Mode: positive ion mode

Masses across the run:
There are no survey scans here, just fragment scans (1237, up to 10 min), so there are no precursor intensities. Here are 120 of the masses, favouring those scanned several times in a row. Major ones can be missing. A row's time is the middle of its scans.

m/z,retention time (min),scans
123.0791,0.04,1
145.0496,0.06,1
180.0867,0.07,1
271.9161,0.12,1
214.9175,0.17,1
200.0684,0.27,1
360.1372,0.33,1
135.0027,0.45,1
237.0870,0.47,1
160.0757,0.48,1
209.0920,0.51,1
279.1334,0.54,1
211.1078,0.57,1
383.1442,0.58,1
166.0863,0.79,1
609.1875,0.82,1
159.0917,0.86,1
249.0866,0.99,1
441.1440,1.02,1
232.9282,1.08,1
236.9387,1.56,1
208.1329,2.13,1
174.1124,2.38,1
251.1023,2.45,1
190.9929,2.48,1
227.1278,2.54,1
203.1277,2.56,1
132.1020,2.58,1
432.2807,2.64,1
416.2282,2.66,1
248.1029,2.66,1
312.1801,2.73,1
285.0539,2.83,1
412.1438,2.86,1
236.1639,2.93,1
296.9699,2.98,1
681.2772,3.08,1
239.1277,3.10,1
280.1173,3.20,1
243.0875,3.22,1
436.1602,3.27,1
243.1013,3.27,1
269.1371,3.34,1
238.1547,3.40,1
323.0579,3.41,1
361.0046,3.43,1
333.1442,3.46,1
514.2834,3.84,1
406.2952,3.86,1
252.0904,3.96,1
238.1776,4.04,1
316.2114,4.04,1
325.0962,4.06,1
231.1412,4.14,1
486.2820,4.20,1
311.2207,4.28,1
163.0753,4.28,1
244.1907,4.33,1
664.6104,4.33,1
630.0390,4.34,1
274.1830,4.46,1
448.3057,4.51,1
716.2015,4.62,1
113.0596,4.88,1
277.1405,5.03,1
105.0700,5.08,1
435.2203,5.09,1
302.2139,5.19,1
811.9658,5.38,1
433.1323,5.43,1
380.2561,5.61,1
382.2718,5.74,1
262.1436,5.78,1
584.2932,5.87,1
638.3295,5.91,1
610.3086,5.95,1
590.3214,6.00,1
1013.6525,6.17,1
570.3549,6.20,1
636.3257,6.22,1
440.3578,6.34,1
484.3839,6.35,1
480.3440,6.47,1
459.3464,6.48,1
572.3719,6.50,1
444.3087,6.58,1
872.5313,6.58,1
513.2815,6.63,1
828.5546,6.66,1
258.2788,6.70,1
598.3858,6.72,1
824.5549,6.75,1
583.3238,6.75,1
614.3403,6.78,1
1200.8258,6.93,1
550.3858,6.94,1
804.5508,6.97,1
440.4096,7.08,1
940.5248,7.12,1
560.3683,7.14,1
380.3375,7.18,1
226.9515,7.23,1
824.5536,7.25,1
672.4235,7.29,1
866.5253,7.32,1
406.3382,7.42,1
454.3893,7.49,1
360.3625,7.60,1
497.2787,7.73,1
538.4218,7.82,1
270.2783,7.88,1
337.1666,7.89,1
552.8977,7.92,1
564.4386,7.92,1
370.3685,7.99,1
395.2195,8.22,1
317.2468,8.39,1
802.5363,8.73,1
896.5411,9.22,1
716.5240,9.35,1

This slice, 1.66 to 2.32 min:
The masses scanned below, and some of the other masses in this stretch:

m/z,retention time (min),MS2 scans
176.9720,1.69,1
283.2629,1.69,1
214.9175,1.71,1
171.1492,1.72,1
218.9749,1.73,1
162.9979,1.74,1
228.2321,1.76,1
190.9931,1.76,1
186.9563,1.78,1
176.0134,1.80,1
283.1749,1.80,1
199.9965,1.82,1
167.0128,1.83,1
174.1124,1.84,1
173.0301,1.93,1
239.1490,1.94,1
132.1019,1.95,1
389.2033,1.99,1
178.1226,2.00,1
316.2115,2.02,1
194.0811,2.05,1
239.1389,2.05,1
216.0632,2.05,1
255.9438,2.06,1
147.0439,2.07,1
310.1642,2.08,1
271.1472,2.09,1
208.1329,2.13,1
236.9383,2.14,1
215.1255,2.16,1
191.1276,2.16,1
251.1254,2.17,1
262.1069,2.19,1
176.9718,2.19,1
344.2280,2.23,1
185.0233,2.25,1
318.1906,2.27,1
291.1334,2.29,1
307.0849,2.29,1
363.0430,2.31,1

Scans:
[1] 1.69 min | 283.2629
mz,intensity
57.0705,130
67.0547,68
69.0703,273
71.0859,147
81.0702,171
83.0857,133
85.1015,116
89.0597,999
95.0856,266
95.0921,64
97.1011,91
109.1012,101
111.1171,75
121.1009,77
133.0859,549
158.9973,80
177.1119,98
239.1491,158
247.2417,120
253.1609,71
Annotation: Ion formula C18H35O2+; adduct and structure open.
Annotated peaks:
  57.0705: C4H9+
  67.0547: C5H7+
  69.0703: C5H9+
  71.0859: C5H11+
  81.0702: C6H9+
  83.0857: C6H11+
  85.1015: C6H13+ (C12H22O2 lost)
  95.0856: C7H11+ (C11H24O2 lost)
  97.1011: C7H13+ (C11H22O2 lost)
  109.1012: C8H13+ (C10H22O2 lost)
  111.1171: C8H15+ (C10H20O2 lost)
  121.1009: C9H13+
  247.2417: C18H31+ (2 H2O lost)

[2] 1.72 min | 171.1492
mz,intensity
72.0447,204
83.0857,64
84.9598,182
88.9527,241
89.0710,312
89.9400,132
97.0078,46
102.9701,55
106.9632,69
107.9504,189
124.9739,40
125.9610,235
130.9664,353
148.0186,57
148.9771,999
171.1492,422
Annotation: Tentative composition C9H19N2O+. Much of the strong signal is not assigned to this ion.

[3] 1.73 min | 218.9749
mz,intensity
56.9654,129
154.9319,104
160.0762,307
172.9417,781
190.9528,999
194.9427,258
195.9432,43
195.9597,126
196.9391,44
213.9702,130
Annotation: Reads as inorganic or metal-containing ion.

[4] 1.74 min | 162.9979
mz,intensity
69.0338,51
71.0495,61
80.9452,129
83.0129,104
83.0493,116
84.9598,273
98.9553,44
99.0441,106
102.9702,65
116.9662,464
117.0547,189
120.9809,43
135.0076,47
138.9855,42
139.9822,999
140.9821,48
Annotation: Reads as inorganic or metal-containing ion. This scan alone may not settle the call.

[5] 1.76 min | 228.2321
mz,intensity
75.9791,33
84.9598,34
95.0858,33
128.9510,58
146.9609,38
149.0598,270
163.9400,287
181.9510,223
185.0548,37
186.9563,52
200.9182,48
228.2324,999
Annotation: Reads as inorganic or metal-containing ion. This scan alone may not settle the call.

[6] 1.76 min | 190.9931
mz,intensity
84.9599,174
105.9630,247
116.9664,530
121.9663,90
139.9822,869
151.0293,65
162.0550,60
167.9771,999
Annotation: Reads as inorganic or metal-containing ion.

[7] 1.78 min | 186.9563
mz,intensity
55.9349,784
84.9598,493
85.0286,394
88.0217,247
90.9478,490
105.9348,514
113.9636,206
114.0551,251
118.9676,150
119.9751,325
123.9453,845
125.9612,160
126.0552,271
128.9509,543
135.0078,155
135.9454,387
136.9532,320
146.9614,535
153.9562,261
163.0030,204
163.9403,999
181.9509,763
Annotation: Reads as inorganic or metal-containing ion.

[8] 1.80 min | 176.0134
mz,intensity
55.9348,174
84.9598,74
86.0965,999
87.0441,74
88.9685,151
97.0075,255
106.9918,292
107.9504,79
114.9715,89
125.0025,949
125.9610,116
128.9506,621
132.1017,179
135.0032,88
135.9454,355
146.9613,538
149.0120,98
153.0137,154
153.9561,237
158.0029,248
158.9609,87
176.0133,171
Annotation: Likely iron adduct ion: FeC5H12O3+. This scan alone may not settle the call.

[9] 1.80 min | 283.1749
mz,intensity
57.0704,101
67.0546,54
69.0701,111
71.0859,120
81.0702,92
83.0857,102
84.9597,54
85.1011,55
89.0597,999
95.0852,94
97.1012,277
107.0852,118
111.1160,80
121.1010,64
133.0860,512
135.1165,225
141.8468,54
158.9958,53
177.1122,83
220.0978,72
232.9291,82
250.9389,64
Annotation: Likely Hexaethylene glycol, OCCOCCOCCOCCOCCOCCO (C12H26O7, [M+H]+). Class: Organooxygen compounds.
Structure candidates for C12H26O7 [M+H]+, most likely first:
  81% Hexaethylene glycol, OCCOCCOCCOCCOCCOCCO
  19% not listed
Annotated peaks:
  57.0704: C4H9+
  67.0546: C5H7+
  69.0701: C5H9+
  71.0859: C5H11+
  81.0702: C6H9+
  83.0857: C6H11+
  85.1011: C6H13+ (C6H14O7 lost)
  89.0597: C4H9O2+ (C8H18O5 lost)
  95.0852: C7H11+
  97.1012: C7H13+
  107.0852: C8H11+
  111.1160: C8H15+
  121.1010: C9H13+
  133.0860: C6H13O3+ (C6H14O4 lost)
  135.1165: C10H15+
  177.1122: C8H17O4+ (C4H10O3 lost)

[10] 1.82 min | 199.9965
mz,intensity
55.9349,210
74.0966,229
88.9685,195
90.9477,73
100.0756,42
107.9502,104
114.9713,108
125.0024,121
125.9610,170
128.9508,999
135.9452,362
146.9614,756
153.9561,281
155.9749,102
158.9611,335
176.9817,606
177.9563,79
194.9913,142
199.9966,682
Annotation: Reads as inorganic or metal-containing ion.

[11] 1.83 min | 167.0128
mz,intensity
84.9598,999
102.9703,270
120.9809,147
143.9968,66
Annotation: Reads as inorganic or metal-containing ion.

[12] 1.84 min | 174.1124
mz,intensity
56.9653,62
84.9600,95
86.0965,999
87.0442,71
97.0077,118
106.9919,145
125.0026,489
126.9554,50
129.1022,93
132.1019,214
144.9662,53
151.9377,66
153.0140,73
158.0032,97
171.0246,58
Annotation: Ion C8H16NO3+, likely [M+H]+ of C8H15NO3; structure open.
Structure candidates for C8H15NO3 [M+H]+, most likely first:
  22% N-acetyl-l-leucine, CC(=O)NC(CC(C)C)C(=O)O
  7% N-acetyl-d-norleucine, CCCCC(NC(C)=O)C(=O)O
  71% not listed
Annotated peaks:
  86.0965: C5H12N+ (C3H4O3 lost)
  87.0442: C4H7O2+ (C4H9NO lost)
  132.1019: C6H14NO2+ (C2H2O lost)

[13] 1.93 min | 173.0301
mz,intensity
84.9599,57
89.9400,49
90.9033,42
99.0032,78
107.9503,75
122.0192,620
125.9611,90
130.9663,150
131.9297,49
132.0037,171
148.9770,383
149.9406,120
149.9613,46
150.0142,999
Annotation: Reads as inorganic or metal-containing ion. This scan alone may not settle the call.

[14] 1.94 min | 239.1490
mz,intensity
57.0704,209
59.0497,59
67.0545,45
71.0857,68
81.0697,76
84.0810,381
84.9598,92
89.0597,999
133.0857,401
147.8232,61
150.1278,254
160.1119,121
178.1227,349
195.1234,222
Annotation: By mass alone: 89.0597 C4H9O2+, 84.0810 C5H10N+, 71.0857 C5H11+, 59.0497 C3H7O+, 57.0704 C4H9+. Often a marker: 89.0597 (polyethylene glycol unit), 84.0810 (lysine or pipecolate immonium); isomers are possible.

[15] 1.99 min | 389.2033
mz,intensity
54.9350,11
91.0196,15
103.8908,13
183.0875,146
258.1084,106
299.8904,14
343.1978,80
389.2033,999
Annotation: Tentative composition C16H29N4O7+.
Annotated peaks:
  183.0875: C7H11N4O2+
  258.1084: C10H16N3O5+ (C6H13NO2 lost)
  343.1978: C15H27N4O5+ (CH2O2 lost)
  389.2033: C16H29N4O7+ (precursor)

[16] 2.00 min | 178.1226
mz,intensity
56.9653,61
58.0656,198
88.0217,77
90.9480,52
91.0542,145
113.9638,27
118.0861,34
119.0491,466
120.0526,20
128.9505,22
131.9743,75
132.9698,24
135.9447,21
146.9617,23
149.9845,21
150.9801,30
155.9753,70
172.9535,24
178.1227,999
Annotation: Ion formula C11H16NO+; adduct and structure open. This scan alone may not settle the call.
Annotated peaks:
  58.0656: C3H8N+ (C8H8O lost)
  91.0542: C7H7+ (C4H9NO lost)
  119.0491: C8H7O+ (C3H9N lost)
  178.1227: C11H16NO+ (precursor)

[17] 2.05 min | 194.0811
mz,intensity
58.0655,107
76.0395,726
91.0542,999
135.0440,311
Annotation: C10H11NO3, seen as [M+H]+; assigned to Phenylacetylglycine, O=C(O)CNC(=O)Cc1ccccc1.
Structure candidates for C10H11NO3 [M+H]+, most likely first:
  93% Phenylacetylglycine, O=C(O)CNC(=O)Cc1ccccc1
  7% not listed
Annotated peaks:
  58.0655: C3H8N+ (C7H4O3 lost)
  76.0395: C2H6NO2+ (C8H6O lost)
  91.0542: C7H7+ benzyl/tropylium
  135.0440: C8H7O2+ (C2H5NO lost)

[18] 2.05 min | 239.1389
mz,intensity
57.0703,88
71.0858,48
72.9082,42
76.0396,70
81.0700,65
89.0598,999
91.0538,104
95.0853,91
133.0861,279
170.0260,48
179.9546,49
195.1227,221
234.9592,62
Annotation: Ion C12H19N2O3+, likely [M+H]+ of C12H18N2O3; structure open. This scan alone may not settle the call.
Annotated peaks:
  57.0703: C4H9+ (C8H10N2O3 lost)
  71.0858: C5H11+ (C7H8N2O3 lost)
  76.0396: C2H6NO2+ (C10H13NO lost)
  81.0700: C6H9+ (C6H10N2O3 lost)
  91.0538: C7H7+ (C5H12N2O3 lost)
  95.0853: C7H11+ (C5H8N2O3 lost)

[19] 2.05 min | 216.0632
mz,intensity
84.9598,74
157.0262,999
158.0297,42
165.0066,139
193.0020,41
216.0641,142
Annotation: Comes out with scan 17, and the two masses fit one molecule, C10H11NO3, as [M+H]+ there and [M+Na]+ here. Likely Phenylacetylglycine, O=C(O)CNC(=O)Cc1ccccc1 (C10H11NO3, [M+Na]+). Class: Carboxylic acids and derivatives. Another ion of the same compound would help confirm this.
Annotated peaks:
  157.0262: C8H6NaO2+ (C2H5NO lost)
  216.0641: C10H11NNaO3+ (precursor)

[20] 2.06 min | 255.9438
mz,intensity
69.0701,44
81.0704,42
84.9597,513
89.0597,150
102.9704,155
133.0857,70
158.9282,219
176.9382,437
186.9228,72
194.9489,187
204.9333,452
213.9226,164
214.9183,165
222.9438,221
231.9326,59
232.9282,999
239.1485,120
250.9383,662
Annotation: Reads as inorganic or metal-containing ion.

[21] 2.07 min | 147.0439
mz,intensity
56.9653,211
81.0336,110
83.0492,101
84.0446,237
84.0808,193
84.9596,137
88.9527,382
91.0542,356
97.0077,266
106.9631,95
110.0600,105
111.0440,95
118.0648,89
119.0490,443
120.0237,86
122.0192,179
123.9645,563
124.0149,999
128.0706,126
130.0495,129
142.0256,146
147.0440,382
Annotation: Losses from the precursor: CO to 119.0490. By mass alone: 91.0542 C7H7+, 84.0808 C5H10N+, 84.0446 C4H6NO+, 83.0492 C5H7O+, 81.0336 C5H5O+. Often a marker: 91.0542 (benzyl or tropylium), 84.0808 (lysine or pipecolate immonium), 84.0446 (glutamate or glutamine fragment); isomers are possible.

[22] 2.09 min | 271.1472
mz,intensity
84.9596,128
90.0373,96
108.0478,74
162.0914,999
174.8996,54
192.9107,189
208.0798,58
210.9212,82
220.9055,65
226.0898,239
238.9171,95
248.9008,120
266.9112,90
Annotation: Losses from the precursor: C2H7N to 226.0898. Candidate ion formulas, none certain: C13H23N2O2S+ 0.25.

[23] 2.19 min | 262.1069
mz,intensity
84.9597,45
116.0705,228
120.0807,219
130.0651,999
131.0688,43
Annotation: Ion C14H16NO4+, likely [M+H]+ of C14H15NO4; structure open.
Annotated peaks:
  116.0705: C5H10NO2+ (C9H6O2 lost)
  120.0807: C8H10N+ (C6H6O4 lost)
  130.0651: C9H8N+ (C5H8O4 lost)

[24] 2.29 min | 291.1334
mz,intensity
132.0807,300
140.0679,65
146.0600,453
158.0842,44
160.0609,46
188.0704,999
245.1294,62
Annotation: Ion C15H19N2O4+, likely [M+H]+ of C15H18N2O4; structure open.
Structure candidates for C15H18N2O4 [M+H]+, most likely first:
  18% CC(CC(=O)O)NC(Cc1c[nH]c2ccccc12)C(=O)O
  9% COC(=O)C(C)NC(Cc1c[nH]c2ccccc12)C(=O)O (in silico)
  73% not listed
Annotated peaks:
  132.0807: C9H10N+ (C6H9NO4 lost)
  146.0600: C9H8NO+ (C6H11NO3 lost)
  160.0609: C6H10NO4+ (C9H9N lost)
  188.0704: C11H10NO2+ (C4H9NO2 lost)
  245.1294: C14H17N2O2+ (CH2O2 lost)

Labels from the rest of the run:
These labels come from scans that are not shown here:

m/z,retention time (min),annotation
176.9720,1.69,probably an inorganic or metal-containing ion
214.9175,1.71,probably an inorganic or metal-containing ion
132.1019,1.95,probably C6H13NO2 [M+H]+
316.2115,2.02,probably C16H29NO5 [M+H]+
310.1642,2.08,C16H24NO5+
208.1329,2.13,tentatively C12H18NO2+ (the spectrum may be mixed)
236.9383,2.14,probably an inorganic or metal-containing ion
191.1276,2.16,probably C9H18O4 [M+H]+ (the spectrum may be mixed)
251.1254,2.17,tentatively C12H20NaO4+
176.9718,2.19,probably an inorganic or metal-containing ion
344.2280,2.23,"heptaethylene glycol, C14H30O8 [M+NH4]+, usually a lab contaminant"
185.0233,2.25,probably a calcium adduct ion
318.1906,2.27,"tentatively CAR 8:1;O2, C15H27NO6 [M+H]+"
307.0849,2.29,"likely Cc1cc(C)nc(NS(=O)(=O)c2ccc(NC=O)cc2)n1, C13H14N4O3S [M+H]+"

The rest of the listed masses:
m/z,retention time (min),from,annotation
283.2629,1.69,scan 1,C18H35O2+
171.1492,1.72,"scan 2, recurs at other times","tentatively C9H19N2O+ (the spectrum may be mixed) (perhaps background, or a peak's tail)"
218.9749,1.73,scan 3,probably an inorganic or metal-containing ion
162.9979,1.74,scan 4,probably an inorganic or metal-containing ion
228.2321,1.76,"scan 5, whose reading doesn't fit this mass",no label
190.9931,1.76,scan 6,probably an inorganic or metal-containing ion
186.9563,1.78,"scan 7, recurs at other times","probably an inorganic or metal-containing ion (perhaps background, or a peak's tail)"
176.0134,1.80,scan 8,probably an iron adduct ion
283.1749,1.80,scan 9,"likely Hexaethylene glycol, C12H26O7 [M+H]+, usually a lab contaminant"
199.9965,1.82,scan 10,probably an inorganic or metal-containing ion
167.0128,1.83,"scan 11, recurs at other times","probably an inorganic or metal-containing ion (perhaps background, or a peak's tail)"
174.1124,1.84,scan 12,probably C8H15NO3 [M+H]+
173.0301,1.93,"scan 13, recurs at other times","probably an inorganic or metal-containing ion (perhaps background, or a peak's tail)"
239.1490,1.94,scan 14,no label
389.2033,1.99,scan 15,tentatively C16H29N4O7+
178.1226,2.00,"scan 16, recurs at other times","probably C11H16NO+ (perhaps background, or a peak's tail)"
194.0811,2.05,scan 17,"Phenylacetylglycine, C10H11NO3 [M+H]+"
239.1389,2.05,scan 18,probably C12H18N2O3 [M+H]+
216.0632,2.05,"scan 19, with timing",probably [M+Na]+ of the molecule that gives 194.0811 (Phenylacetylglycine)
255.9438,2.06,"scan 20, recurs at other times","probably an inorganic or metal-containing ion (perhaps background, or a peak's tail)"
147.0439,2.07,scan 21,no label
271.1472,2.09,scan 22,no label
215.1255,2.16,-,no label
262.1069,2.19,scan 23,probably C14H15NO4 [M+H]+
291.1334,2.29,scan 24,probably C15H18N2O4 [M+H]+
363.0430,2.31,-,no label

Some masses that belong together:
- At 2.05 min, 2 masses probably come from one molecule, Phenylacetylglycine (C10H11NO3): 194.0811 [M+H]+ and 216.0632 [M+Na]+.